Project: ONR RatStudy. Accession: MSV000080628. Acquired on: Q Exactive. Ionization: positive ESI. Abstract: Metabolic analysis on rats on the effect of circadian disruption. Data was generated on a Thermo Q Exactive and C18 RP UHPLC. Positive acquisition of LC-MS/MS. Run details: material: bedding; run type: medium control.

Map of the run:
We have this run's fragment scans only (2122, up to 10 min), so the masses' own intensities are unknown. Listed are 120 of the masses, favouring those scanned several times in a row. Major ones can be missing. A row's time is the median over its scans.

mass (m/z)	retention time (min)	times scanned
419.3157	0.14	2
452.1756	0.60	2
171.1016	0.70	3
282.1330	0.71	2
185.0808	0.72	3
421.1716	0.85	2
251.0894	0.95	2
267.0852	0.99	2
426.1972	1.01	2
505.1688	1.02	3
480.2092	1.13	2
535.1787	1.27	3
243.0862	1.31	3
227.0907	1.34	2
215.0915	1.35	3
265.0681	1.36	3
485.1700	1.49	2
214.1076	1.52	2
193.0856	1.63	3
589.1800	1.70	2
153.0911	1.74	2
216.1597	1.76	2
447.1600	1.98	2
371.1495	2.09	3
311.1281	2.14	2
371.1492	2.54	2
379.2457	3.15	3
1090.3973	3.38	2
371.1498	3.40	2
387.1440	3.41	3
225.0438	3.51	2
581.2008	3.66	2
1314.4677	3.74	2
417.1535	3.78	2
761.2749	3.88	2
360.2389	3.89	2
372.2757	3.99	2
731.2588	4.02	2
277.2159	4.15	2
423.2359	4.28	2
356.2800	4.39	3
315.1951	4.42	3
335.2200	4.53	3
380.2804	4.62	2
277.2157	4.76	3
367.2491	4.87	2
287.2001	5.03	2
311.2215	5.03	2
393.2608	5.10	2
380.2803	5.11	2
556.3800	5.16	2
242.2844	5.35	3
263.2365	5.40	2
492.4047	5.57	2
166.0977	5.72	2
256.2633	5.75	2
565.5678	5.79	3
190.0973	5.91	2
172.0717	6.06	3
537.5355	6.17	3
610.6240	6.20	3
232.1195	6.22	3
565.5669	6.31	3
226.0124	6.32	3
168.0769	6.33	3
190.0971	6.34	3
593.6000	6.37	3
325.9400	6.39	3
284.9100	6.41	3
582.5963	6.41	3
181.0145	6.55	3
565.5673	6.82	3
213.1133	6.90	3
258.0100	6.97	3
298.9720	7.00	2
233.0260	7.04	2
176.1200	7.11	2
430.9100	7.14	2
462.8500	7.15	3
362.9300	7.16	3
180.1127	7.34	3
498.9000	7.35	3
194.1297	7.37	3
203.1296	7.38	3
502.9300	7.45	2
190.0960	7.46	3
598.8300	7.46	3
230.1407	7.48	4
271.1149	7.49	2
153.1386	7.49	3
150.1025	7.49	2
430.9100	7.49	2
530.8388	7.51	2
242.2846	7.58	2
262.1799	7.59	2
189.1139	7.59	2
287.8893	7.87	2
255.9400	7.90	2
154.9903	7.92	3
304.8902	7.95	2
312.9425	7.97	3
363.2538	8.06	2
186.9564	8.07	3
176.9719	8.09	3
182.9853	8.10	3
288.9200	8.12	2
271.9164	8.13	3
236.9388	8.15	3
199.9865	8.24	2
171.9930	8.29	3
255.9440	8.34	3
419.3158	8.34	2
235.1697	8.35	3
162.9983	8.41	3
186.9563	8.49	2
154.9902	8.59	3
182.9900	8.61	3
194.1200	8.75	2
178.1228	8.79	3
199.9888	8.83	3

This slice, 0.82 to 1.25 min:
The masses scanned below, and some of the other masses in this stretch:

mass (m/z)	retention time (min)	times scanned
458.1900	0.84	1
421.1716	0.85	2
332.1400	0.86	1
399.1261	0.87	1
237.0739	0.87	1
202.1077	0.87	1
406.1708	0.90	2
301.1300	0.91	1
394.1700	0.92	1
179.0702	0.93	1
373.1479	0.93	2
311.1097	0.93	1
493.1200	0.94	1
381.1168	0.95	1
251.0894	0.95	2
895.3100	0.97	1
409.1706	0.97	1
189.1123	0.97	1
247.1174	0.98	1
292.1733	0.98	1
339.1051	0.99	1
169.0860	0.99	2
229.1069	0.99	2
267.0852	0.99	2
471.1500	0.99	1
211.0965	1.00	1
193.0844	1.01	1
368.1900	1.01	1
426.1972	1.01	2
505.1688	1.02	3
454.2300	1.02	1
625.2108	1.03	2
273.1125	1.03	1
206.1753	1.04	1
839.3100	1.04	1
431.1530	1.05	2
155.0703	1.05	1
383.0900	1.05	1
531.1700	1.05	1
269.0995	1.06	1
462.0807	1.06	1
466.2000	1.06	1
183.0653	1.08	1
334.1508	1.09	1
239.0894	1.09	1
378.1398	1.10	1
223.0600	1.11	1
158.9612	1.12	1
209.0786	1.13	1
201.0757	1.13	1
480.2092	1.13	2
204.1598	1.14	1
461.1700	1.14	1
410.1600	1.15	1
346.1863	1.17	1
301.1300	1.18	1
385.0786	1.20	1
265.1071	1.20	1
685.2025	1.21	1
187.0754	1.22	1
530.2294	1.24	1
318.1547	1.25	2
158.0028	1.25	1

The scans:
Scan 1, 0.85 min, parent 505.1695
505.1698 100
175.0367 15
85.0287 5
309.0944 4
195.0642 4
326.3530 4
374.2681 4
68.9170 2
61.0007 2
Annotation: C23H30NaO11+; most likely C23H30O11 as [M+Na]+. No structure assigned. A better scan would help confirm this. Confidence 0.76.
Peaks:
85.0287: C4H5O2+
175.0367: C8H8NaO3+
195.0642: C10H11O4+
309.0944: C13H18NaO7+
505.1698: precursor
Structure candidates for C23H30O11 [M+Na]+, most likely first:
COc1cc(C(CO)C(O)c2ccc(OC3OC(CO)C(O)C(O)C3O)c(OC)c2)ccc1O, p=0.12
none of these, p=0.88

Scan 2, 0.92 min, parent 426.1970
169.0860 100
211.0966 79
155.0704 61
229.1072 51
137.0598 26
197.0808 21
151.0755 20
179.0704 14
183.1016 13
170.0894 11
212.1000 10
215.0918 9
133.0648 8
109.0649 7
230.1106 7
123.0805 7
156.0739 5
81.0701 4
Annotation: C17H32NO11+; most likely C17H28O11 as [M+NH4]+. No structure assigned. Confidence 0.90.
Peaks:
81.0701: C6H9+
109.0649: C7H9O+
123.0805: C8H11O+
133.0648: C9H9O+
137.0598: C8H9O2+
151.0755: C9H11O2+
155.0704: C8H11O3+
169.0860: C9H13O3+
179.0704: C10H11O3+
183.1016: C10H15O3+
197.0808: C10H13O4+
211.0966: C11H15O4+
215.0918: C10H15O5+
229.1072: C11H17O5+

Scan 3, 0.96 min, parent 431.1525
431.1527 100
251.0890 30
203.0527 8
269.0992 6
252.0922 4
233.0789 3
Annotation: Comes out with scan 2, and the two masses fit one molecule, C17H28O11, as [M+NH4]+ there and [M+Na]+ here. The ion is then C17H28NaO11+.
Peaks:
203.0527: C6H12NaO6+
233.0789: C11H14NaO4+
251.0890: C11H16NaO5+
269.0992: C11H18NaO6+
431.1527: precursor

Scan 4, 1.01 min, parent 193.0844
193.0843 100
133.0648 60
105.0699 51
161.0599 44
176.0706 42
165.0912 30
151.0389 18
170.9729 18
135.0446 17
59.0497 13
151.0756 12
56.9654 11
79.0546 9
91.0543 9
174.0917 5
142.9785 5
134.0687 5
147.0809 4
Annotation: Fragments with one fitting formula: 105.0699 C8H9+, 91.0543 C7H7+, 79.0546 C6H7+, 59.0497 C3H7O+. Formula: undetermined. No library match.

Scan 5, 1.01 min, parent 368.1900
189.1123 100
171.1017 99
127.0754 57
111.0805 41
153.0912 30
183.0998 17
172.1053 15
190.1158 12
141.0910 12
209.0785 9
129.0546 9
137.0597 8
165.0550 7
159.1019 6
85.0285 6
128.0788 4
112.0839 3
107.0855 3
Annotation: Fragments with one fitting formula: 159.1019 C8H15O3+, 85.0285 C4H5O2+. Formula: undetermined. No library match.

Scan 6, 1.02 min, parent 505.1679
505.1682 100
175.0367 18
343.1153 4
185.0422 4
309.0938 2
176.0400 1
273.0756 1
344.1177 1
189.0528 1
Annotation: C23H30NaO11+; most likely C23H30O11 as [M+Na]+. No structure assigned. Confidence 0.85.
Peaks:
175.0367: C8H8NaO3+
185.0422: C6H10NaO5+
309.0938: C13H18NaO7+
343.1153: C17H20NaO6+
505.1682: precursor
Structure candidates for C23H30O11 [M+Na]+, most likely first:
COc1cc(C(CO)C(O)c2ccc(OC3OC(CO)C(O)C(O)C3O)c(OC)c2)ccc1O, p=0.15
none of these, p=0.85

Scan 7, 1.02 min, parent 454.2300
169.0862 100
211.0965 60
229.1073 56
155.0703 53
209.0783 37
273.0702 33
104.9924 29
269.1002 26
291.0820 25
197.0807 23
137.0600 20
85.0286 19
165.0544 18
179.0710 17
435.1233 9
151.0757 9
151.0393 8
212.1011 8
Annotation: Ion formula probably C19H36NO11+. Confidence 0.87.
Peaks:
85.0286: C4H5O2+
137.0600: C8H9O2+
151.0393: C8H7O3+
151.0757: C9H11O2+
155.0703: C8H11O3+
165.0544: C9H9O3+
169.0862: C9H13O3+
179.0710: C10H11O3+
197.0807: C10H13O4+
211.0965: C11H15O4+
229.1073: C11H17O5+

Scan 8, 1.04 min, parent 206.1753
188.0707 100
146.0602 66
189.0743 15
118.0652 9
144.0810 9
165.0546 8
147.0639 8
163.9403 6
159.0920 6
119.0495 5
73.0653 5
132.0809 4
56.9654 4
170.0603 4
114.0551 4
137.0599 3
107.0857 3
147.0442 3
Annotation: Ion formula probably C10H24NO3+. The call may need more than this one scan. Some main peaks are unassigned, so the spectrum may be mixed.

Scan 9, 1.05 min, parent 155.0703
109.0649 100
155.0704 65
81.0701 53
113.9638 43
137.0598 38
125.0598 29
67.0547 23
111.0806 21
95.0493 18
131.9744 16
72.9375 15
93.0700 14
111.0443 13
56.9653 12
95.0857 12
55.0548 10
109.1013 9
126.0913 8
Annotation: Ion formula C8H11O3+; adduct and structure open. Confidence 0.99.
Peaks:
55.0548: C4H7+
67.0547: C5H7+ loss of C3H4O3
81.0701: C6H9+ loss of C2H2O3
93.0700: C7H9+ loss of CH2O3
95.0493: C6H7O+ loss of C2H4O2
109.0649: C7H9O+ loss of CH2O2
111.0443: C6H7O2+ loss of C2H4O
111.0806: C7H11O+ loss of CO2
125.0598: C7H9O2+ loss of CH2O
137.0598: C8H9O2+ loss of H2O
155.0704: precursor

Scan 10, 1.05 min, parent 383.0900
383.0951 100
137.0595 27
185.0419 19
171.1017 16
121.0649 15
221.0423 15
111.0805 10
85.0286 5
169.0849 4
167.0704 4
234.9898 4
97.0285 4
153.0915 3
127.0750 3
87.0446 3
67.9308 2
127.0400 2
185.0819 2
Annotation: Fragments with one fitting formula: 127.0400 C6H7O3+, 87.0446 C4H7O2+, 85.0286 C4H5O2+. Ranked ion formulas (unconfirmed): C16H19N2O7S+, score 0.50. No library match.

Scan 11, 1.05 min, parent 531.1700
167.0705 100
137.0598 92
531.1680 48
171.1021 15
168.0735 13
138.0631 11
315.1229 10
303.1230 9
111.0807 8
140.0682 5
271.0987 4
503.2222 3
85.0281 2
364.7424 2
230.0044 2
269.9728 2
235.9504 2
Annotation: Fragments with one fitting formula: 171.1021 C9H15O3+, 111.0807 C7H11O+. Formula: undetermined. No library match.

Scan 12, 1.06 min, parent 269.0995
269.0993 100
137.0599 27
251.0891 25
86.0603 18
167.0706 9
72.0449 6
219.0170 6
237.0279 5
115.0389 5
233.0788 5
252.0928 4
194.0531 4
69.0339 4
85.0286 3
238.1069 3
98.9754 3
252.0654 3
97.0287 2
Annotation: C11H18NaO6+; most likely C11H18O6 as [M+Na]+. No structure assigned. Another ion of the same compound would help confirm this. Confidence 0.82.
Peaks:
69.0339: C4H5O+
85.0286: C4H5O2+
97.0287: C5H5O2+
115.0389: C5H7O3+
137.0599: C8H9O2+
167.0706: C9H11O3+
251.0891: C11H16NaO5+ loss of H2O
269.0993: precursor

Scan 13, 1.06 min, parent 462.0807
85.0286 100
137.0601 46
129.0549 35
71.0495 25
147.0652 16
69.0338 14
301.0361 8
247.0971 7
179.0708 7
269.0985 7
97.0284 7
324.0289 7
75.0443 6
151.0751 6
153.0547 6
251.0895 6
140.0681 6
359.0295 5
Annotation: Fragments with one fitting formula: 129.0549 C6H9O3+, 85.0286 C4H5O2+, 75.0443 C3H7O2+, 71.0495 C4H7O+, 69.0338 C4H5O+. Ranked ion formulas (unconfirmed): C19H21NNaO9S+, score 0.09. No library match.

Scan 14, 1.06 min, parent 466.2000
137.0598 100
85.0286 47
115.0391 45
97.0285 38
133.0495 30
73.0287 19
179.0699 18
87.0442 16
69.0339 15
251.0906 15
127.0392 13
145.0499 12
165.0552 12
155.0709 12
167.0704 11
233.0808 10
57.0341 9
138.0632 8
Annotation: Fragments with one fitting formula: 155.0709 C8H11O3+, 115.0391 C5H7O3+, 87.0442 C4H7O2+, 85.0286 C4H5O2+, 73.0287 C3H5O2+, 69.0339 C4H5O+, 57.0341 C3H5O+. Ranked ion formulas (unconfirmed): C22H32N3O6S+, score 0.14. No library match.

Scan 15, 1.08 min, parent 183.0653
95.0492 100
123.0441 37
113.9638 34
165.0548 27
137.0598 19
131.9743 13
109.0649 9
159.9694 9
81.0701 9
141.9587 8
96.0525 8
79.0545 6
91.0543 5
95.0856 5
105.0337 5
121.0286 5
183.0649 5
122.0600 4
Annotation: Ion formula C9H11O4+; adduct and structure open. Confidence 1.00.
Peaks:
79.0545: C6H7+
81.0701: C6H9+
91.0543: C7H7+ loss of C2H4O4
95.0492: C6H7O+ loss of C3H4O3
95.0856: C7H11+ loss of C2O4
105.0337: C7H5O+ loss of C2H6O3
109.0649: C7H9O+ loss of C2H2O3
121.0286: C7H5O2+ loss of C2H6O2
123.0441: C7H7O2+ loss of C2H4O2
137.0598: C8H9O2+ loss of CH2O2
165.0548: C9H9O3+ loss of H2O
183.0649: precursor

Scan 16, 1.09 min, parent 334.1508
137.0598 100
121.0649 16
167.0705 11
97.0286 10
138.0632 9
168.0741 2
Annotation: Likely 2-Hydroxy-4-(2-hydroxyethyl)phenyl-beta-D-glucopyranoside, OCCc1ccc(OC2OC(CO)C(O)C(O)C2O)c(O)c1 or a close isomer (C14H20O8, [M+NH4]+). Confidence 0.71. Likely class: Organooxygen compounds.
Peaks:
97.0286: C5H5O2+
121.0649: C8H9O+
137.0598: C8H9O2+
167.0705: C9H11O3+
Structure candidates for C14H20O8 [M+NH4]+, most likely first:
2-Hydroxy-4-(2-hydroxyethyl)phenyl-beta-D-glucopyranoside, OCCc1ccc(OC2OC(CO)C(O)C(O)C2O)c(O)c1, p=0.10
Hydroxytyrosol 1-O-glucoside, OCC1OC(OCCc2ccc(O)c(O)c2)C(O)C(O)C1O, p=0.08
Cimidahurinine, OCCc1ccc(O)c(OC2OC(CO)C(O)C(O)C2O)c1, p=0.05
none of these, p=0.77

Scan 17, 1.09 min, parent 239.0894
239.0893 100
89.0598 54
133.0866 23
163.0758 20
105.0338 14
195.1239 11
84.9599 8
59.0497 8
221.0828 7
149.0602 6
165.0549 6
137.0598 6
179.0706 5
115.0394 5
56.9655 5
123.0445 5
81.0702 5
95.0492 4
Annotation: Ion formula probably C10H16NaO5+. The call may need more than this one scan. Confidence 0.54.
Peaks:
59.0497: C3H7O+
81.0702: C6H9+
89.0598: C4H9O2+
95.0492: C6H7O+
105.0338: C7H5O+
115.0394: C5H7O3+
123.0445: C7H7O2+
133.0866: C6H13O3+
137.0598: C8H9O2+
149.0602: C9H9O2+
163.0758: C10H11O2+
165.0549: C9H9O3+
179.0706: C10H11O3+
239.0893: precursor

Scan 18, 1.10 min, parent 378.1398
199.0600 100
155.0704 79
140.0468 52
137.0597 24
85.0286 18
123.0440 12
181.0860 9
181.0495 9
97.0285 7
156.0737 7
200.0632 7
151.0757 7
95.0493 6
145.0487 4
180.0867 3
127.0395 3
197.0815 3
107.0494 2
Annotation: Glucosyringic acid, COc1cc(C(=O)O)cc(OC)c1OC1OC(CO)C(O)C(O)C1O or a close isomer (C15H20O10, [M+NH4]+). Confidence 0.93. Likely class: Tannins.
Peaks:
85.0286: C4H5O2+
95.0493: C6H7O+
97.0285: C5H5O2+
123.0440: C7H7O2+
137.0597: C8H9O2+
140.0468: C7H8O3+•
151.0757: C9H11O2+
155.0704: C8H11O3+
181.0495: C9H9O4+
181.0860: C10H13O3+
199.0600: C9H11O5+
Structure candidates for C15H20O10 [M+NH4]+, most likely first:
Glucosyringic acid, COc1cc(C(=O)O)cc(OC)c1OC1OC(CO)C(O)C(O)C1O, p=0.40
Benzoic acid + 1O, 2MeO, O-Hex, COc1cc(C(=O)OC2OC(CO)C(O)C(O)C2O)cc(OC)c1O, p=0.12
none of these, p=0.48

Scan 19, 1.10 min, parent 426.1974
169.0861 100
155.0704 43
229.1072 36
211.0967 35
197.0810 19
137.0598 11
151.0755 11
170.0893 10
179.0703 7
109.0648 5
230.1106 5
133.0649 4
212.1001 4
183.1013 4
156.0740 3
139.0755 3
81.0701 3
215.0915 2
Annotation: C17H32NO11+; most likely C17H28O11 as [M+NH4]+. No structure assigned. Confidence 0.90.
Peaks:
109.0648: C7H9O+
133.0649: C9H9O+
137.0598: C8H9O2+
151.0755: C9H11O2+
155.0704: C8H11O3+
169.0861: C9H13O3+
179.0703: C10H11O3+
197.0810: C10H13O4+
211.0967: C11H15O4+
229.1072: C11H17O5+

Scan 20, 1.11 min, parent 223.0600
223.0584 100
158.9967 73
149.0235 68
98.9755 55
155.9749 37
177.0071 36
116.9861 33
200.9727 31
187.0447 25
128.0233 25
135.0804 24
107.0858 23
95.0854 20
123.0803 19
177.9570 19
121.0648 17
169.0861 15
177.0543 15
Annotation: Losses from the precursor: CH2O2 to 177.0543. Formula: undetermined. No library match.

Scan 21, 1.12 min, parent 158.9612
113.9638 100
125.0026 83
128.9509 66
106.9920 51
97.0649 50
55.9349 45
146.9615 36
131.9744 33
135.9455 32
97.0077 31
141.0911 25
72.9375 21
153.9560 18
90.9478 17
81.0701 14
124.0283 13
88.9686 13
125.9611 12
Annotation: Likely inorganic or metal-containing ion. Confidence 0.80.

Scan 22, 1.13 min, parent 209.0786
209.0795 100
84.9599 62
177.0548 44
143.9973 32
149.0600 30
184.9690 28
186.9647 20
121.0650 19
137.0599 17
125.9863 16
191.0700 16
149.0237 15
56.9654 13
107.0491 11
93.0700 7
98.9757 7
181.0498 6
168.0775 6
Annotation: Ion formula probably C9H14NaO4+. The call may need more than this one scan. Some main peaks are unassigned, so the spectrum may be mixed.

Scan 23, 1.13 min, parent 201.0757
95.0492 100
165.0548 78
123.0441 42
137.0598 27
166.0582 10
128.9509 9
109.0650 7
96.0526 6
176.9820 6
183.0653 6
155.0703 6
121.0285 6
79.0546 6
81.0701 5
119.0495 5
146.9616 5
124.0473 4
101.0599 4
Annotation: C9H13O5+; most likely C9H12O5 as [M+H]+. No structure assigned. Confidence 0.85.
Peaks:
79.0546: C6H7+
81.0701: C6H9+
95.0492: C6H7O+
101.0599: C5H9O2+
109.0650: C7H9O+ loss of C2H4O4
119.0495: C8H7O+
121.0285: C7H5O2+
123.0441: C7H7O2+ loss of C2H6O3
137.0598: C8H9O2+ loss of CH2O2 + H2O
155.0703: C8H11O3+ loss of CH2O2
165.0548: C9H9O3+ loss of 2 H2O
183.0653: C9H11O4+ loss of H2O

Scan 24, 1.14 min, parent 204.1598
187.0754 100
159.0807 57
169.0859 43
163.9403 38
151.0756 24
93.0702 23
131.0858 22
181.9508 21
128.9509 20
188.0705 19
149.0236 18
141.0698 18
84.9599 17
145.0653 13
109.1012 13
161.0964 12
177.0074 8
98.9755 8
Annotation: Ion formula probably C10H22NO3+. Some main peaks are unassigned, so the spectrum may be mixed.

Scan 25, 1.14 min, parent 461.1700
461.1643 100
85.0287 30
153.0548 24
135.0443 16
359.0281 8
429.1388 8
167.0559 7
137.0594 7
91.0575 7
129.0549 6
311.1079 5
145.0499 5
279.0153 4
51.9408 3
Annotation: Fragments with one fitting formula: 129.0549 C6H9O3+, 85.0287 C4H5O2+. Ranked ion formulas (unconfirmed): C26H25N2O6+, score 0.11. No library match.

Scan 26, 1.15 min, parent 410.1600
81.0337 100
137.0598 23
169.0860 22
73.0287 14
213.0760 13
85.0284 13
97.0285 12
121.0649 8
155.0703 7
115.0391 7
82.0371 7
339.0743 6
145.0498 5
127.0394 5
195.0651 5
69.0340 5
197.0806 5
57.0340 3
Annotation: Ion formula probably C23H24NO6+. Confidence 0.59.
Peaks:
69.0340: C4H5O+
73.0287: C3H5O2+
81.0337: C5H5O+
85.0284: C4H5O2+
97.0285: C5H5O2+
115.0391: C5H7O3+
121.0649: C8H9O+
127.0394: C6H7O3+
137.0598: C8H9O2+
145.0498: C6H9O4+
155.0703: C8H11O3+
169.0860: C9H13O3+
195.0651: C10H11O4+
197.0806: C10H13O4+
213.0760: C10H13O5+

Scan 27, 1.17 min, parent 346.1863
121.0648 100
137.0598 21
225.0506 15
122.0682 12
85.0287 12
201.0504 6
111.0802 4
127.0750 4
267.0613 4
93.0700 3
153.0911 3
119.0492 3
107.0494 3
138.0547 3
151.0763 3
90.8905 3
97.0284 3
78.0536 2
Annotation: [M+NH4]+ of C16H24O7; a weak lead is Cc1cc(O)c(C(C)C)cc1OC1OC(CO)C(O)C(O)C1O or something close to it. Confidence 0.58.
Peaks:
85.0287: C4H5O2+
111.0802: C7H11O+
121.0648: C8H9O+
127.0750: C7H11O2+
137.0598: C8H9O2+

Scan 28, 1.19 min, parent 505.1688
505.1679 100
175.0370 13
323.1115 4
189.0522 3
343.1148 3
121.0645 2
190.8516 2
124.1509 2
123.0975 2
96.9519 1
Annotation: Ion formula probably C23H30NaO11+. A better scan would help confirm this. Confidence 0.70.
Peaks:
121.0645: C8H9O+
175.0370: C8H8NaO3+
189.0522: C9H10NaO3+
343.1148: C17H20NaO6+
505.1679: precursor

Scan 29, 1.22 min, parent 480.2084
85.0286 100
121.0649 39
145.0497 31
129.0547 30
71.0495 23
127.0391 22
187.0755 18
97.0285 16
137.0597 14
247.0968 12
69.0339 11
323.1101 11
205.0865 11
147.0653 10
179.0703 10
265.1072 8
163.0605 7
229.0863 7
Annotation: C20H34NO12+; most likely C20H30O12 as [M+NH4]+. No structure assigned. Confidence 0.95. Likely class: Organooxygen compounds.
Peaks:
69.0339: C4H5O+
71.0495: C4H7O+
85.0286: C4H5O2+
97.0285: C5H5O2+
121.0649: C8H9O+
127.0391: C6H7O3+
129.0547: C6H9O3+
137.0597: C8H9O2+
145.0497: C6H9O4+
147.0653: C6H11O4+
163.0605: C6H11O5+
179.0703: C10H11O3+
187.0755: C12H11O2+
205.0865: C12H13O3+
229.0863: C14H13O3+
247.0968: C14H15O4+
Structure candidates for C20H30O12 [M+NH4]+, most likely first:
Forsythoside E, CC1OC(OCC2OC(OCCc3ccc(O)c(O)c3)C(O)C(O)C2O)C(O)C(O)C1O, p=0.20
CC1OC(OC2C(OCCc3ccc(O)c(O)c3)OC(CO)C(O)C2O)C(O)C(O)C1O, p=0.11
Verbasoside, CC1OC(OC2C(O)C(CO)OC(OCCc3ccc(O)c(O)c3)C2O)C(O)C(O)C1O, p=0.11
none of these, p=0.58

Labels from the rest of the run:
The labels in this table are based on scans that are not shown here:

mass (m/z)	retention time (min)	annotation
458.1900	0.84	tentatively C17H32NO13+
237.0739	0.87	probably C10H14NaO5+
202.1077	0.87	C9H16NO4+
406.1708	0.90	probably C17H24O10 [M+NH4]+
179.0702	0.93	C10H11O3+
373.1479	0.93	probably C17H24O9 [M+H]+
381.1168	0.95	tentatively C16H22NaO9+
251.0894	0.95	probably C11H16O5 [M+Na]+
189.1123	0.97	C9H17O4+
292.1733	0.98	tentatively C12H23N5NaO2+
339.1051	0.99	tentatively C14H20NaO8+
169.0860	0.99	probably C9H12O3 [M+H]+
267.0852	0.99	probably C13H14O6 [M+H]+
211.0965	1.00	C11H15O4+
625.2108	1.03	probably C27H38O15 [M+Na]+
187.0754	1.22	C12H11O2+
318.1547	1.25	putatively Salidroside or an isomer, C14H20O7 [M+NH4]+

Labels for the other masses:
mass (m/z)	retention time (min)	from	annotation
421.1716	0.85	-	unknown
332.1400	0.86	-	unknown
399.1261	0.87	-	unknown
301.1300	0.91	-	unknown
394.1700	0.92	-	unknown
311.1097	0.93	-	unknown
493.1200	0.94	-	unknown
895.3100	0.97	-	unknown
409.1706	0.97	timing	probably [M+H]+ of the molecule that gives 426.1972 (C17H28O11)
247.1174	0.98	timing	probably [M+H]+ of the molecule that gives 269.0995 (C11H18O6)
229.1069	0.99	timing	probably [M+H]+ of the molecule that gives 251.0894 (C11H16O5)
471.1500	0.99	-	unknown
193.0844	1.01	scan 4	unknown
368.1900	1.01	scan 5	unknown
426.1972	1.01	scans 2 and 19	probably C17H28O11 [M+NH4]+
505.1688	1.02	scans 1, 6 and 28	probably C23H30O11 [M+Na]+
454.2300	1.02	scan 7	tentatively C19H36NO11+
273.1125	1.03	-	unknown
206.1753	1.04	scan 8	tentatively C10H24NO3+ (the spectrum may be mixed)
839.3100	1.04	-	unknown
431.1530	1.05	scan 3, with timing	probably [M+Na]+ of the molecule that gives 426.1972 (C17H28O11)
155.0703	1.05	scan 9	C8H11O3+
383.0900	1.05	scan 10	unknown
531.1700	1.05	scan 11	unknown
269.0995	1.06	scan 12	probably C11H18O6 [M+Na]+
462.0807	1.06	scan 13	unknown
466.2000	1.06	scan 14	unknown
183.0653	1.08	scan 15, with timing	probably [M+H-H2O]+ of the molecule that gives 201.0757 (C9H12O5)
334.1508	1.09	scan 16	likely 2-Hydroxy-4-(2-hydroxyethyl)phenyl-beta-D-glucopyranoside or an isomer, C14H20O8 [M+NH4]+
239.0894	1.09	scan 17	tentatively C10H16NaO5+
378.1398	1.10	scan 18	Glucosyringic acid or an isomer, C15H20O10 [M+NH4]+
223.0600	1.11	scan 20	unknown
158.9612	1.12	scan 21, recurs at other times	probably an inorganic or metal-containing ion (perhaps background, or a peak's tail)
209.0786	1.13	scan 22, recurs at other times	tentatively C9H14NaO4+ (the spectrum may be mixed) (perhaps background, or a peak's tail)
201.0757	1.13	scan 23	probably C9H12O5 [M+H]+
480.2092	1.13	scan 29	probably C20H30O12 [M+NH4]+
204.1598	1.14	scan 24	tentatively C10H22NO3+ (the spectrum may be mixed)
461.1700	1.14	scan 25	unknown
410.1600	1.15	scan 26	tentatively C23H24NO6+
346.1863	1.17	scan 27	tentatively Cc1cc(O)c(C(C)C)cc1OC1OC(CO)C(O)C(O)C1O or an isomer, C16H24O7 [M+NH4]+
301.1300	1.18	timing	probably [M+H]+ of the molecule that gives 318.1547 (putatively Salidroside or an isomer)
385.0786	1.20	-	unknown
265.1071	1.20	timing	probably [M+H-2H2O]+ of the molecule that gives 318.1547 (putatively Salidroside or an isomer)
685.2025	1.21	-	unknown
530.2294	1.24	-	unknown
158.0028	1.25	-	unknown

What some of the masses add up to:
- At 0.95 min, 2 masses probably come from one molecule, C11H16O5: 251.0894 [M+Na]+ and 229.1069 [M+H]+.
- At 1.01 min, 3 masses probably come from one molecule, C17H28O11: 426.1972 [M+NH4]+, 409.1706 [M+H]+ and 431.1530 [M+Na]+.
- At 1.06 min, 2 masses probably come from one molecule, C11H18O6: 269.0995 [M+Na]+ and 247.1174 [M+H]+.
- At 1.13 min, 2 masses probably come from one molecule, C9H12O5: 201.0757 [M+H]+ and 183.0653 [M+H-H2O]+.
- At 1.25 min, 3 masses probably come from one molecule, putatively Salidroside or an isomer (C14H20O7): 318.1547 [M+NH4]+, 301.1300 [M+H]+ and 265.1071 [M+H-2H2O]+.